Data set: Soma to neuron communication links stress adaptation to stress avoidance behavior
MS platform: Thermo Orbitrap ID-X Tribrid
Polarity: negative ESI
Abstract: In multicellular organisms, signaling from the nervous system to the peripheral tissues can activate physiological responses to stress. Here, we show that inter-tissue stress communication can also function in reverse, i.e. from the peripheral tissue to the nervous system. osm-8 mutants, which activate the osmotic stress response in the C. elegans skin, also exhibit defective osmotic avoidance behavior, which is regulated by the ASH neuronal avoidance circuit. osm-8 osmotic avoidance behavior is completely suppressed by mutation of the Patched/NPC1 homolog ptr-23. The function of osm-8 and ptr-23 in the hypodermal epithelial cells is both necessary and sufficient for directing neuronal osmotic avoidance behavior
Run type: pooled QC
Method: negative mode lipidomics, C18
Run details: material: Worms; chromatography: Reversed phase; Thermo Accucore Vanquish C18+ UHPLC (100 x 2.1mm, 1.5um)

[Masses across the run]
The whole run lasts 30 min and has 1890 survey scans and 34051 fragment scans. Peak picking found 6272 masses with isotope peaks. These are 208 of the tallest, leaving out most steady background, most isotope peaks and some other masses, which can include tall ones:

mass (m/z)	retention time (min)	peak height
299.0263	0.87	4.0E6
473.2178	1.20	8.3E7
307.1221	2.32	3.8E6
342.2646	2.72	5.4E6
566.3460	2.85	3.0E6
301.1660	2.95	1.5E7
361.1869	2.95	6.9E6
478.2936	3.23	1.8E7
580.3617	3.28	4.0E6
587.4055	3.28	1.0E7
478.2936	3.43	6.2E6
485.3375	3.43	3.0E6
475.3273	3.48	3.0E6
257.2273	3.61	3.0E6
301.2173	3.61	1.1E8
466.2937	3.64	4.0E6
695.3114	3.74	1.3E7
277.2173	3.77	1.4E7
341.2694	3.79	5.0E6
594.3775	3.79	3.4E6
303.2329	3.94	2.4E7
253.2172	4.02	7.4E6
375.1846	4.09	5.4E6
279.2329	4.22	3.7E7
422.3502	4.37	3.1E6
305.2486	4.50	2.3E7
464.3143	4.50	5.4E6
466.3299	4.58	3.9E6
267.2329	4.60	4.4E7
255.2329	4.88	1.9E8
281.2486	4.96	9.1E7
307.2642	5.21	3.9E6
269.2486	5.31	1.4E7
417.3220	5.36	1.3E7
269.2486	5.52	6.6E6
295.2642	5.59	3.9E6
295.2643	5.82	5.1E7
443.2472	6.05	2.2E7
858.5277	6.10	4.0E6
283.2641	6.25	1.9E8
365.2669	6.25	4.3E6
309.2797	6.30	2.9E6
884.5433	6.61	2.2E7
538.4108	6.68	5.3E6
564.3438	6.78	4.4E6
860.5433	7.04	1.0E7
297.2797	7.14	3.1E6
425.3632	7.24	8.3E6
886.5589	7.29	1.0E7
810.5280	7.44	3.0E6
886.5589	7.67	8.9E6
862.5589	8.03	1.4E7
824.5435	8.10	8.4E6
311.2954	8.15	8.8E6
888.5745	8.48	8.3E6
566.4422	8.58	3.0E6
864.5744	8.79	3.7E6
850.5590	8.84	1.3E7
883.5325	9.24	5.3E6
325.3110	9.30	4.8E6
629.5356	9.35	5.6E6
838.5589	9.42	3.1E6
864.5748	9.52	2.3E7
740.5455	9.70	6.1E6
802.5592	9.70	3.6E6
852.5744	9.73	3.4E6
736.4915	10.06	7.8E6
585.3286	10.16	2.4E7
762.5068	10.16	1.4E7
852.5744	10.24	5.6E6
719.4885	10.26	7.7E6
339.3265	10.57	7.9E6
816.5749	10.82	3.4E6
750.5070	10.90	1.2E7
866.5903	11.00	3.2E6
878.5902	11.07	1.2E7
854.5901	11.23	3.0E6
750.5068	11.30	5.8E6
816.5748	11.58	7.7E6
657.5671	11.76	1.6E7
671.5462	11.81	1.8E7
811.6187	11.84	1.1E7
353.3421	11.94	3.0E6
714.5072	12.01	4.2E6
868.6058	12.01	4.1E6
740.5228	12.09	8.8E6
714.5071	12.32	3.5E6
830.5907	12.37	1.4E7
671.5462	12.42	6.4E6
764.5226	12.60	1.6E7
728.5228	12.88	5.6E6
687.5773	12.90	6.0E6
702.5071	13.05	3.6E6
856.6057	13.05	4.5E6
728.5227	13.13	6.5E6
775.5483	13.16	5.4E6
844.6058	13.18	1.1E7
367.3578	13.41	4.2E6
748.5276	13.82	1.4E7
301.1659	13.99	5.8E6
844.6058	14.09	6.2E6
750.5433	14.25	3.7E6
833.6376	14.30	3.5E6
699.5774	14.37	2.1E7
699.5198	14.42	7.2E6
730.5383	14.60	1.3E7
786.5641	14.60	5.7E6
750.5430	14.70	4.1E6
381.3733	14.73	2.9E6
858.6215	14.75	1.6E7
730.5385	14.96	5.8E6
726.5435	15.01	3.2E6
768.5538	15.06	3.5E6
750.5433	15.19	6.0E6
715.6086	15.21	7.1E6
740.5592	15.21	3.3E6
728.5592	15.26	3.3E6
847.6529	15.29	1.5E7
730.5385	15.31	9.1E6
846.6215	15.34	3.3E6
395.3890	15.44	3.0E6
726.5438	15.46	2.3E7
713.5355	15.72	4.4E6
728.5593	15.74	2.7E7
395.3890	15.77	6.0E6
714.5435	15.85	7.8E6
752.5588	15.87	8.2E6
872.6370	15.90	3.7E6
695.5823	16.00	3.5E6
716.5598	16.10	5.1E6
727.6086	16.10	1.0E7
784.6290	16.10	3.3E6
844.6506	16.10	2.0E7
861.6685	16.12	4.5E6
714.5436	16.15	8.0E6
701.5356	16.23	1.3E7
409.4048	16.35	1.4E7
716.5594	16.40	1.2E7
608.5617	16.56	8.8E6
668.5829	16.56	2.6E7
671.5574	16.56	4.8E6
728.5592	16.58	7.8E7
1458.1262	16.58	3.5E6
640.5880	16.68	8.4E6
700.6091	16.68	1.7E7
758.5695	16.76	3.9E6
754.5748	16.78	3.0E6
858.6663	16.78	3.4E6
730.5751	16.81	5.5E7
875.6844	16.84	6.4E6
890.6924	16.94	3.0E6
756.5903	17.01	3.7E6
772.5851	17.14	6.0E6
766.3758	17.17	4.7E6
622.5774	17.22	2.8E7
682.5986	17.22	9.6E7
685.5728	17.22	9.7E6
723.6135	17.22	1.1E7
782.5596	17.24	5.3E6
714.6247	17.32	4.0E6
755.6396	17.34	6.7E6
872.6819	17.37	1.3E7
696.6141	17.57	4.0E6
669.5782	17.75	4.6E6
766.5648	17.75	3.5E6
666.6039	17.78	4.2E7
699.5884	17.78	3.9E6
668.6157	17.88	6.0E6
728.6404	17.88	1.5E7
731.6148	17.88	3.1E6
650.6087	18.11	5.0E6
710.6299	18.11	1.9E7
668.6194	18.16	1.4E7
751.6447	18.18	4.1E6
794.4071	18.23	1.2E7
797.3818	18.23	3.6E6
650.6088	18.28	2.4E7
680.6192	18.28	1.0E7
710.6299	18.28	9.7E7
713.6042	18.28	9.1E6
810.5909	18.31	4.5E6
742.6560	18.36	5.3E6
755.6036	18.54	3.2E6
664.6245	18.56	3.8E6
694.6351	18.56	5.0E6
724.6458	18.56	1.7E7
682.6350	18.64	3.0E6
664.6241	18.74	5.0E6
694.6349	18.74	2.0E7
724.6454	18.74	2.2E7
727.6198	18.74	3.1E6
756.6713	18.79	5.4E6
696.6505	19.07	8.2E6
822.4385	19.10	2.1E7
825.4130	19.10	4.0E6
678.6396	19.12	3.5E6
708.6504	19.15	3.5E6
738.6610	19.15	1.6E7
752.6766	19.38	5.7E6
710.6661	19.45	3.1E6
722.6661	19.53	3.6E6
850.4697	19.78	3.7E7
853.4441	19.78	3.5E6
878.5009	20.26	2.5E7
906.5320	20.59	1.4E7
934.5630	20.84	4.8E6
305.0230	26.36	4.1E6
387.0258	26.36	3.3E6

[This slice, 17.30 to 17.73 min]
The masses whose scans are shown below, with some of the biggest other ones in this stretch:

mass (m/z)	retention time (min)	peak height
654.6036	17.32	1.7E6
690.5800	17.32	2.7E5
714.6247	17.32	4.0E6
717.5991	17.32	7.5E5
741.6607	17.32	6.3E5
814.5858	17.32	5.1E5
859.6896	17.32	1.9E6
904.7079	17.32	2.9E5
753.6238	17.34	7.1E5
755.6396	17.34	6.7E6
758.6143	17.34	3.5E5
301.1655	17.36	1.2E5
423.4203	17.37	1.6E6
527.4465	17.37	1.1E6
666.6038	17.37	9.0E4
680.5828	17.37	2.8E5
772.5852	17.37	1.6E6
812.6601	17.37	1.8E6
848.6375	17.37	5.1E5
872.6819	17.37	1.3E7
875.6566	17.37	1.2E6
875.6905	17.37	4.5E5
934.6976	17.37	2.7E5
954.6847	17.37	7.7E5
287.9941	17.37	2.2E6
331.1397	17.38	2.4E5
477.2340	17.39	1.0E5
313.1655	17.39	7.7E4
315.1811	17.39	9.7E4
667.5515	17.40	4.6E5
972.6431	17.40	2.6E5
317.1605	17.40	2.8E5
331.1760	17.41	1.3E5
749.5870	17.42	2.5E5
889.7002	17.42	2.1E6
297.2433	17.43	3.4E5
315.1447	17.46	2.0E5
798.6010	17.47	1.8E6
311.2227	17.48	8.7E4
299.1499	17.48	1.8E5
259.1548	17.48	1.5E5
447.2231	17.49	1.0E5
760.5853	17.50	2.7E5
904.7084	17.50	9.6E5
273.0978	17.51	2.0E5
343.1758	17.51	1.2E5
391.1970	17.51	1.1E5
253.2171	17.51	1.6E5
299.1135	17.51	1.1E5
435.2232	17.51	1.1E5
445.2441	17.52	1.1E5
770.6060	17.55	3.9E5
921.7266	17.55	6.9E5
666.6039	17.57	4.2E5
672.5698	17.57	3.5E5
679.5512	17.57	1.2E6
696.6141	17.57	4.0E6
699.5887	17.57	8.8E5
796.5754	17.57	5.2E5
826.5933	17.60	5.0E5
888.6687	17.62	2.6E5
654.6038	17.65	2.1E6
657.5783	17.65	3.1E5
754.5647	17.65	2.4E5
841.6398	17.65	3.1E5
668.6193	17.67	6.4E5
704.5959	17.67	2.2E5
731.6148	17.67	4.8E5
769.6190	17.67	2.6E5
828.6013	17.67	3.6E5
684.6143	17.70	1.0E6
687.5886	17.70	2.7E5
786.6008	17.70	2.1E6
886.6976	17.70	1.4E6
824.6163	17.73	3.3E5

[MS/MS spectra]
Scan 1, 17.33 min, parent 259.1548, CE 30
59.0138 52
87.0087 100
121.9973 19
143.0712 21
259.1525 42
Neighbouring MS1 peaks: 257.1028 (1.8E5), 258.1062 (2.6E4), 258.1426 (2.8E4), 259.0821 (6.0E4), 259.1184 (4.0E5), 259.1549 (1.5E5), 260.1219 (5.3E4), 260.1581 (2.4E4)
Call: Ion formula C13H23O5-; adduct and structure open.
Fragment ions: 259.1525 C13H23O5- (precursor) | 143.0712 C7H11O3- | 87.0087 C3H3O3- | 59.0138 C2H3O2-

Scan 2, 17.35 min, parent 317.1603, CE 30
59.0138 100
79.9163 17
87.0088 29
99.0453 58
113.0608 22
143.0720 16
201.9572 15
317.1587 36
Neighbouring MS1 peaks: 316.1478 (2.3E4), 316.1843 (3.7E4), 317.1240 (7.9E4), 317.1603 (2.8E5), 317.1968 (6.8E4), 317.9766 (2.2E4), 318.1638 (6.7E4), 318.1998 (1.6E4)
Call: Ion formula C15H25O7-; adduct and structure open.
Fragment ions: 317.1587 C15H25O7- (precursor) | 143.0720 C7H11O3- | 113.0608 C6H9O2- | 99.0453 C5H7O2- | 87.0088 C3H3O3- | 59.0138 C2H3O2-

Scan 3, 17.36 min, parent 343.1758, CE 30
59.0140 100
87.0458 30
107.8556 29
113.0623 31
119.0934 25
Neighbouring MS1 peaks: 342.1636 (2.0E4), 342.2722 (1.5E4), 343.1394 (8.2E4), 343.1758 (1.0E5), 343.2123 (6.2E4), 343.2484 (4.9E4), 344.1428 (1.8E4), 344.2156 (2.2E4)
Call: Ion formula C17H27O7-; adduct and structure open.
Fragment ions: 87.0458 C4H7O2- | 59.0140 C2H3O2-

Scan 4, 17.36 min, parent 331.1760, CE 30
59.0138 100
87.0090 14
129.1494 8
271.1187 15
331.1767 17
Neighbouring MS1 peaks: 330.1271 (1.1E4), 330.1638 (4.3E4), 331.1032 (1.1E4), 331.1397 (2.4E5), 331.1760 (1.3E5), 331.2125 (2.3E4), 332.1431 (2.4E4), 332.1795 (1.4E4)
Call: Ion formula C16H27O7-; adduct and structure open.
Fragment ions: 331.1767 C16H27O7- (precursor) | 271.1187 C13H19O6- | 87.0090 C3H3O3- | 59.0138 C2H3O2-

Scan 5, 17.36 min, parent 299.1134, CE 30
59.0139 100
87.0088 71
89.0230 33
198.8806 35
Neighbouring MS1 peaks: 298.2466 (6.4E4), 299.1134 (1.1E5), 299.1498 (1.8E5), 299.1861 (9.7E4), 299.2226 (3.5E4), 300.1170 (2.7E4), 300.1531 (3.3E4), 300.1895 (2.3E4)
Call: Ion formula C14H19O7-; adduct and structure open.
Fragment ions: 87.0088 C3H3O3- | 59.0139 C2H3O2-

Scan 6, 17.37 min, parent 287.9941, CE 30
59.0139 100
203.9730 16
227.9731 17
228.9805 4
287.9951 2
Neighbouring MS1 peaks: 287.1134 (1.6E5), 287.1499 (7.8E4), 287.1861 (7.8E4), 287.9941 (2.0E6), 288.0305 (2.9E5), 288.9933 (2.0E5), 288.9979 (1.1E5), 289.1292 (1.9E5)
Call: Mass differences fit C2H4O2 to 227.9731. Formula candidates: C8H8N3O5P2-, score 0.60. The first would be C8H9N3O5P2 as [M-H]-. If C8H8N3O5P2-: fragments: 227.9731 C6H4N3O3P2-, 203.9730 C4H4N3O3P2-, 59.0139 C2H3O2-. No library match.

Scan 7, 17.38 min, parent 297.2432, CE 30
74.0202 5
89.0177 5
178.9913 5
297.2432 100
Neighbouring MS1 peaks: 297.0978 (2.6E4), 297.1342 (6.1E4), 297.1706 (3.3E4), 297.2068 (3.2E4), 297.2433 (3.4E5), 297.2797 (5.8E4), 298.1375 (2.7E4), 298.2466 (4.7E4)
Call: Ion formula probably C18H33O3-.

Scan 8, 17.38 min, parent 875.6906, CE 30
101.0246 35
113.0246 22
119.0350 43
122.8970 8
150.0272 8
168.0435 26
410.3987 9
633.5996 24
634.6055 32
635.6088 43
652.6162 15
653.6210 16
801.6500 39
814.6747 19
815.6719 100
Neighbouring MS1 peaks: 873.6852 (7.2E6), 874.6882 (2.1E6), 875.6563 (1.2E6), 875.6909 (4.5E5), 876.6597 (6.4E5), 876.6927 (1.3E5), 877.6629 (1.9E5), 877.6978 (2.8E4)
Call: Mass differences fit C2H4O2 to 815.6719. Formula: undetermined. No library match. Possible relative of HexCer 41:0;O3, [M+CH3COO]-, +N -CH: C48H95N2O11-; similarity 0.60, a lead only. The spectrum may be mixed.

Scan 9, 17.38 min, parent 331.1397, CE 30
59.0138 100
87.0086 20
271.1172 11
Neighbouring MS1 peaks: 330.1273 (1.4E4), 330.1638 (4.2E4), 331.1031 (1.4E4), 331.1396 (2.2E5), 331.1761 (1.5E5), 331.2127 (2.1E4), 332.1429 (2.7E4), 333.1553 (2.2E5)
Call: Ion formula C15H23O8-; adduct and structure open.
Fragment ions: 87.0086 C3H3O3- | 59.0138 C2H3O2-

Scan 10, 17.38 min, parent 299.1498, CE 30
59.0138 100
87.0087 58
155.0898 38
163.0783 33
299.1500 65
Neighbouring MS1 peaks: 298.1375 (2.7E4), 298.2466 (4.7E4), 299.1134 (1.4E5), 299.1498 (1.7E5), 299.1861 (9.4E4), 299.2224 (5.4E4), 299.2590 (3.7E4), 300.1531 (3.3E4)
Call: Ion formula probably C15H23O6-. This ion alone may not settle the call. The spectrum may be mixed.
Fragment ions: 299.1500 C15H23O6- (precursor) | 87.0087 C3H3O3- | 59.0138 C2H3O2-

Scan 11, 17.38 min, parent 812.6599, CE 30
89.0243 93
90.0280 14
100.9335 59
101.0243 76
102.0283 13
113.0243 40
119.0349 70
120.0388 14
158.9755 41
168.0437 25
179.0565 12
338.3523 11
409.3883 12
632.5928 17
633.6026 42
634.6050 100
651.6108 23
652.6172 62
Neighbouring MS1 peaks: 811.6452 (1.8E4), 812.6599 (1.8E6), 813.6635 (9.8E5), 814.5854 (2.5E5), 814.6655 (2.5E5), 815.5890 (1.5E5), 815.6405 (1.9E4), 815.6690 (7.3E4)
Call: Likely the lipid HexCer 41:1;O3 (C47H91NO9, [M-H]-).
Fragment ions: 652.6172 C45H80O2-• | 634.6050 C45H78O-• | 179.0565 C6H11O6- | 168.0437 C8H8O4-• | 119.0349 C4H7O4- | 113.0243 C5H5O3- | 101.0243 C4H5O3- | 89.0243 C3H5O3-

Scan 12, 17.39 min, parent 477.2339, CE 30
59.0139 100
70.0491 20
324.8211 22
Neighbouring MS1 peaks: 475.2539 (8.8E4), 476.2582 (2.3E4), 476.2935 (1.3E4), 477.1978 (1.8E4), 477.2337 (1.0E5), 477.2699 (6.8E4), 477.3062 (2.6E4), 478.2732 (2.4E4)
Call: Ion formula probably C22H37O11-. This scan alone may not settle the call. The spectrum may be mixed.
Fragment ions: 59.0139 C2H3O2-

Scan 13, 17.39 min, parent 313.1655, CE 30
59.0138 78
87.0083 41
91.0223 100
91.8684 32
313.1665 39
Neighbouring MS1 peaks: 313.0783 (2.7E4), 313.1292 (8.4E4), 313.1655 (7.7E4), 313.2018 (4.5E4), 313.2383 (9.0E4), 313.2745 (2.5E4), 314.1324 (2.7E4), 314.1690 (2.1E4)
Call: Ion formula probably C16H25O6-. This scan alone may not settle the call. The spectrum may be mixed.

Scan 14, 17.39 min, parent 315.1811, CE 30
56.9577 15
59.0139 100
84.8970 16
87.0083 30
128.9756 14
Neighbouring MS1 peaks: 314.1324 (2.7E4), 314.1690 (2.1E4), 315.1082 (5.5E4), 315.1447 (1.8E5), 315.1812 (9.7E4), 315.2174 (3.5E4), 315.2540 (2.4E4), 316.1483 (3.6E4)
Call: Ion formula probably C16H27O6-. The spectrum may be mixed.
Fragment ions: 87.0083 C3H3O3- | 59.0139 C2H3O2-

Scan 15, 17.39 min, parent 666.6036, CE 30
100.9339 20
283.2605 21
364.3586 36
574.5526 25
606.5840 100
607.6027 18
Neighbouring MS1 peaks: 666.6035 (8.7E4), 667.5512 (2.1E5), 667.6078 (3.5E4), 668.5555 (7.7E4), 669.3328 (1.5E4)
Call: Lipid Cer 39:1;O2 (C39H77NO3, [M+CH3COO]-); chains and positions are not fixed.
Fragment ions: 607.6027 C40H79O3- | 606.5840 C39H76NO3- | 364.3586 C24H46NO-

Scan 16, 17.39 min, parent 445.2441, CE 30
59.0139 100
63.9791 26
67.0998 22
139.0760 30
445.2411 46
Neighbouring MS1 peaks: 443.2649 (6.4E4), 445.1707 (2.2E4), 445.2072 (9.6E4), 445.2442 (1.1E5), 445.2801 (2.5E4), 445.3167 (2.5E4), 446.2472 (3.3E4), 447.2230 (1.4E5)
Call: Ion formula probably C22H37O9-. This scan alone may not settle the call. The spectrum may be mixed.
Fragment ions: 445.2411 C22H37O9- (precursor) | 139.0760 C8H11O2- | 59.0139 C2H3O2-

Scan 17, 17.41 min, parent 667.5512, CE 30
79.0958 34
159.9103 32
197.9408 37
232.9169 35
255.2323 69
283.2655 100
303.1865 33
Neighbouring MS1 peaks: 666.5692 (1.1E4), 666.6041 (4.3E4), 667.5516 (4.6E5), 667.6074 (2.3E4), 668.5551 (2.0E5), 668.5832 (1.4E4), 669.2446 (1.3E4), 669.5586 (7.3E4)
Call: Ion formula probably C40H75O7-. Some main peaks are unassigned, so the spectrum may be mixed.

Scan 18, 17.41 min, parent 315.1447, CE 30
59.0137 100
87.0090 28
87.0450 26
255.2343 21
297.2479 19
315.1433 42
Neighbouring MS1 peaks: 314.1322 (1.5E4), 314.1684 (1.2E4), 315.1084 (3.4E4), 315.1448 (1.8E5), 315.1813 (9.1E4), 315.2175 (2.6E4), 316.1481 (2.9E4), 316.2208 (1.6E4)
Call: Ion formula C15H23O7-; adduct and structure open. This scan alone may not settle the call.
Fragment ions: 315.1433 C15H23O7- (precursor) | 87.0450 C4H7O2- | 87.0090 C3H3O3- | 59.0137 C2H3O2-

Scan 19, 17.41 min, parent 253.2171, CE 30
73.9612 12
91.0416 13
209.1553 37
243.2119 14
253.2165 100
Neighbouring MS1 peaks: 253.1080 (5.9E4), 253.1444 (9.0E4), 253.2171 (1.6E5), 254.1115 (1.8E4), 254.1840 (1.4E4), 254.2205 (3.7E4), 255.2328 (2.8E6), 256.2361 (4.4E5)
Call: Ion formula probably C16H29O2-. May be an in-source fragment. The spectrum may be mixed.

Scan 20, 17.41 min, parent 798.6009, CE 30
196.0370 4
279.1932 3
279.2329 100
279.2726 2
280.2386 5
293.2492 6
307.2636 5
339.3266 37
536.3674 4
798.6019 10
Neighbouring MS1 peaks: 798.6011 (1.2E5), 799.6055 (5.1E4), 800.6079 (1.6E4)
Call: The fragments point to phosphatidylethanolamine: PE 18:2_22:0, C45H86NO8P, [M-H]-. Chain lengths come from the fragments; sn-positions and double-bond positions are open.
Fragment ions: 798.6019 C45H85NO8P- (precursor) | 339.3266 C22H43O2- | 307.2636 C20H35O2- | 293.2492 C19H33O2- | 279.2329 C18H31O2-

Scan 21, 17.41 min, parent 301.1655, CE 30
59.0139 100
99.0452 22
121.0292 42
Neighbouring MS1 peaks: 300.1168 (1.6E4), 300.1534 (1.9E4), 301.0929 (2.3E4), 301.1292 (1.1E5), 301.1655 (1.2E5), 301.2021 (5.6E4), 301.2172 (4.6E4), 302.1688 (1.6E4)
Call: Ion formula C15H25O6-; adduct and structure open.
Fragment ions: 121.0292 C7H5O2- | 99.0452 C5H7O2- | 59.0139 C2H3O2-

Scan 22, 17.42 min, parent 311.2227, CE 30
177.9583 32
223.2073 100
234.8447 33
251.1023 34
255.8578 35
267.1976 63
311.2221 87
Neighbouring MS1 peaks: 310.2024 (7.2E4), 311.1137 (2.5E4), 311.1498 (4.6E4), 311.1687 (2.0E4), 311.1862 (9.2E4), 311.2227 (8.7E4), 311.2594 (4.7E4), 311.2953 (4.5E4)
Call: Ion formula probably C18H31O4-. The spectrum may be mixed.

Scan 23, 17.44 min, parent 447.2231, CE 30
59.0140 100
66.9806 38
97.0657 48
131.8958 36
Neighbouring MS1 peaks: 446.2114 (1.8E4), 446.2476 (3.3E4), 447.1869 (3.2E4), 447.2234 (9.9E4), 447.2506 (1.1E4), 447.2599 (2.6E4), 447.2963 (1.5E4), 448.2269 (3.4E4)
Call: Ion formula C21H35O10-; adduct and structure open.
Fragment ions: 97.0657 C6H9O- | 59.0140 C2H3O2-

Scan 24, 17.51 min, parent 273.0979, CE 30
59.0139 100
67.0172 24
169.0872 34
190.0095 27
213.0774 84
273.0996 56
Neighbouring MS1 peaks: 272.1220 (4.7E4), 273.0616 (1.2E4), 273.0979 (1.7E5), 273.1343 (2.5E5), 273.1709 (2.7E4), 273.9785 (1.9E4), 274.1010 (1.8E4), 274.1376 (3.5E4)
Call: Ion formula probably C12H17O7-. The spectrum may be mixed.
Fragment ions: 273.0996 C12H17O7- (precursor) | 213.0774 C10H13O5- | 169.0872 C9H13O3- | 59.0139 C2H3O2-

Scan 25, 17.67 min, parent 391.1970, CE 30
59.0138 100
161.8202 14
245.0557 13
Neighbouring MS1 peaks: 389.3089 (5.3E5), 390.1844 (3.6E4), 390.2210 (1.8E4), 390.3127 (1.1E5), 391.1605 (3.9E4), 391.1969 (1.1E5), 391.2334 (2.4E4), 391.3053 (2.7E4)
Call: Ion formula probably C18H31O9-. The spectrum may be mixed.
Fragment ions: 59.0138 C2H3O2-

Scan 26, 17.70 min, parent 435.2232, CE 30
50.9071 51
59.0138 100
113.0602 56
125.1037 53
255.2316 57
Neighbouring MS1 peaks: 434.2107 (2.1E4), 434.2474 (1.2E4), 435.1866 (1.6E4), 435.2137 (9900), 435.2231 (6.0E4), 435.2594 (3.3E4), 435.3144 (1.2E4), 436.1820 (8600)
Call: Ion formula probably C20H35O10-. This ion alone may not settle the call. The spectrum may be mixed.

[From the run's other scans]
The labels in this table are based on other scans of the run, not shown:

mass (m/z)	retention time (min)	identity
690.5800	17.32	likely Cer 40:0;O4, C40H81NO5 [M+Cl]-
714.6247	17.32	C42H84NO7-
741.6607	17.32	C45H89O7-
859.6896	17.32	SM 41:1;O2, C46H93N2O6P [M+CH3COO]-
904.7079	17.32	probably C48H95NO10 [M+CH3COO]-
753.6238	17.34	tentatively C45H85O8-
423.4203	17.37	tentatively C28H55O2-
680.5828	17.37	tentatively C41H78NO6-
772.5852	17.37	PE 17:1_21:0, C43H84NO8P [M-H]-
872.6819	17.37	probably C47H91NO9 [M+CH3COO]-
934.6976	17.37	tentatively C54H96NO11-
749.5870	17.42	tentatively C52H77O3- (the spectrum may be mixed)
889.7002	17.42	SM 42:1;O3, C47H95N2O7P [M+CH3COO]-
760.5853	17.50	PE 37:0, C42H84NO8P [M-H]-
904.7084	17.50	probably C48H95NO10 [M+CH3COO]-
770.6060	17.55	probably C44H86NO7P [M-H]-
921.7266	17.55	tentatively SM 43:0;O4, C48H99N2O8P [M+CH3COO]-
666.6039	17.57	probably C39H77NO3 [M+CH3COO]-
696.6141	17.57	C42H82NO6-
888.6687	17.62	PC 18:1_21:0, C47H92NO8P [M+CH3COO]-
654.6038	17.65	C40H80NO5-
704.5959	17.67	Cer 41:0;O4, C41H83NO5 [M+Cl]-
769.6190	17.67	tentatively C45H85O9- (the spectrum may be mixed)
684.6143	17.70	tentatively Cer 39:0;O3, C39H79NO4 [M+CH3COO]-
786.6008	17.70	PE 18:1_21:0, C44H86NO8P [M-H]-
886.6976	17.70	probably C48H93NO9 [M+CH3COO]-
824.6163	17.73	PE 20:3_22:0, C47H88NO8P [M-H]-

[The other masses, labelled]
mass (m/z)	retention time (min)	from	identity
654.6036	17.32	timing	probably [M-H]- of the molecule that gives 690.5800 (likely Cer 40:0;O4)
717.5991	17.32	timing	probably [M+NO3]- of the molecule that gives 690.5800 (likely Cer 40:0;O4)
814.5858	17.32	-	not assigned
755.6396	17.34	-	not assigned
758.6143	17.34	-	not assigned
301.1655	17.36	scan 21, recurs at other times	C15H25O6- (perhaps background, or a peak's tail)
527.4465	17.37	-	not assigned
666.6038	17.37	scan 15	Cer 39:1;O2, C39H77NO3 [M+CH3COO]-
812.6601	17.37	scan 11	likely HexCer 41:1;O3, C47H91NO9 [M-H]-
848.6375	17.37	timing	probably [M+Cl]- of the molecule that gives 812.6601 (likely HexCer 41:1;O3)
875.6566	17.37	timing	probably [M+NO3]- of the molecule that gives 812.6601 (likely HexCer 41:1;O3)
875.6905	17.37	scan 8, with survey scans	probably an isotope peak of 872.6819
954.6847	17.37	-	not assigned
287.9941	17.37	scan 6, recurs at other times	not assigned (perhaps background, or a peak's tail)
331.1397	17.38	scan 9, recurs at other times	C15H23O8- (perhaps background, or a peak's tail)
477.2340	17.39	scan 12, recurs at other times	tentatively C22H37O11- (the spectrum may be mixed) (perhaps background, or a peak's tail)
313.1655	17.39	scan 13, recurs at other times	tentatively C16H25O6- (the spectrum may be mixed) (perhaps background, or a peak's tail)
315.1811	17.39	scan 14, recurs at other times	tentatively C16H27O6- (the spectrum may be mixed) (perhaps background, or a peak's tail)
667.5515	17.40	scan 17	tentatively C40H75O7- (the spectrum may be mixed)
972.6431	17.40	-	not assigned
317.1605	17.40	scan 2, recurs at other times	C15H25O7- (perhaps background, or a peak's tail)
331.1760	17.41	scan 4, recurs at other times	C16H27O7- (perhaps background, or a peak's tail)
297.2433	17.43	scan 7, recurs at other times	tentatively C18H33O3- (perhaps background, or a peak's tail)
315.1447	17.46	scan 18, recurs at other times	probably C15H23O7- (perhaps background, or a peak's tail)
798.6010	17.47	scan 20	PE 18:2_22:0, C45H86NO8P [M-H]-
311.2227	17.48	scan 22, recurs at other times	tentatively C18H31O4- (the spectrum may be mixed) (perhaps background, or a peak's tail)
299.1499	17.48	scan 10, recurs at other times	tentatively C15H23O6- (the spectrum may be mixed) (perhaps background, or a peak's tail)
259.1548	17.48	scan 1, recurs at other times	C13H23O5- (perhaps background, or a peak's tail)
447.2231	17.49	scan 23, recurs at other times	C21H35O10- (perhaps background, or a peak's tail)
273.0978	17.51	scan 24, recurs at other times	tentatively C12H17O7- (the spectrum may be mixed) (perhaps background, or a peak's tail)
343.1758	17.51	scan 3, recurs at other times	C17H27O7- (perhaps background, or a peak's tail)
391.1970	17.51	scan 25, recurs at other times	tentatively C18H31O9- (the spectrum may be mixed) (perhaps background, or a peak's tail)
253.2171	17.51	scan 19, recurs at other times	tentatively C16H29O2- (the spectrum may be mixed) (perhaps background, or a peak's tail)
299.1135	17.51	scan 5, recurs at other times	C14H19O7- (perhaps background, or a peak's tail)
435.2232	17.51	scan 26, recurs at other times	tentatively C20H35O10- (the spectrum may be mixed) (perhaps background, or a peak's tail)
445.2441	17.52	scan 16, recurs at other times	tentatively C22H37O9- (the spectrum may be mixed) (perhaps background, or a peak's tail)
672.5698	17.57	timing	probably [M+Cl]- of the molecule that gives 696.6141 (C40H79NO4)
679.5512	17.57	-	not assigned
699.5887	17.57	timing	probably [M+NO3]- of the molecule that gives 696.6141 (C40H79NO4)
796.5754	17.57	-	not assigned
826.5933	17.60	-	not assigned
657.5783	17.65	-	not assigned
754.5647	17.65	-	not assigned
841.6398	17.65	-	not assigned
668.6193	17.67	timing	probably [M-H]- of the molecule that gives 704.5959 (Cer 41:0;O4)
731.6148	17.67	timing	probably [M+NO3]- of the molecule that gives 704.5959 (Cer 41:0;O4)
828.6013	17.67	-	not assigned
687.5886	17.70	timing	probably [M+NO3]- of the molecule that gives 684.6143 (tentatively Cer 39:0;O3)

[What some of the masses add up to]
- At 17.32 min, 3 masses probably come from one molecule, likely Cer 40:0;O4 (C40H81NO5): 690.5800 [M+Cl]-, 654.6036 [M-H]- and 717.5991 [M+NO3]-.
- At 17.37 min, 3 masses probably come from one molecule, likely HexCer 41:1;O3 (C47H91NO9): 812.6601 [M-H]-, 848.6375 [M+Cl]- and 875.6566 [M+NO3]-.
- At 17.57 min, 3 masses probably come from one molecule, C40H79NO4: 696.6141 [M+CH3COO]-, 672.5698 [M+Cl]- and 699.5887 [M+NO3]-.
- At 17.67 min, 3 masses probably come from one molecule, Cer 41:0;O4 (C41H83NO5): 704.5959 [M+Cl]-, 668.6193 [M-H]- and 731.6148 [M+NO3]-.
- At 17.70 min, 2 masses probably come from one molecule, tentatively Cer 39:0;O3 (C39H79NO4): 684.6143 [M+CH3COO]- and 687.5886 [M+NO3]-.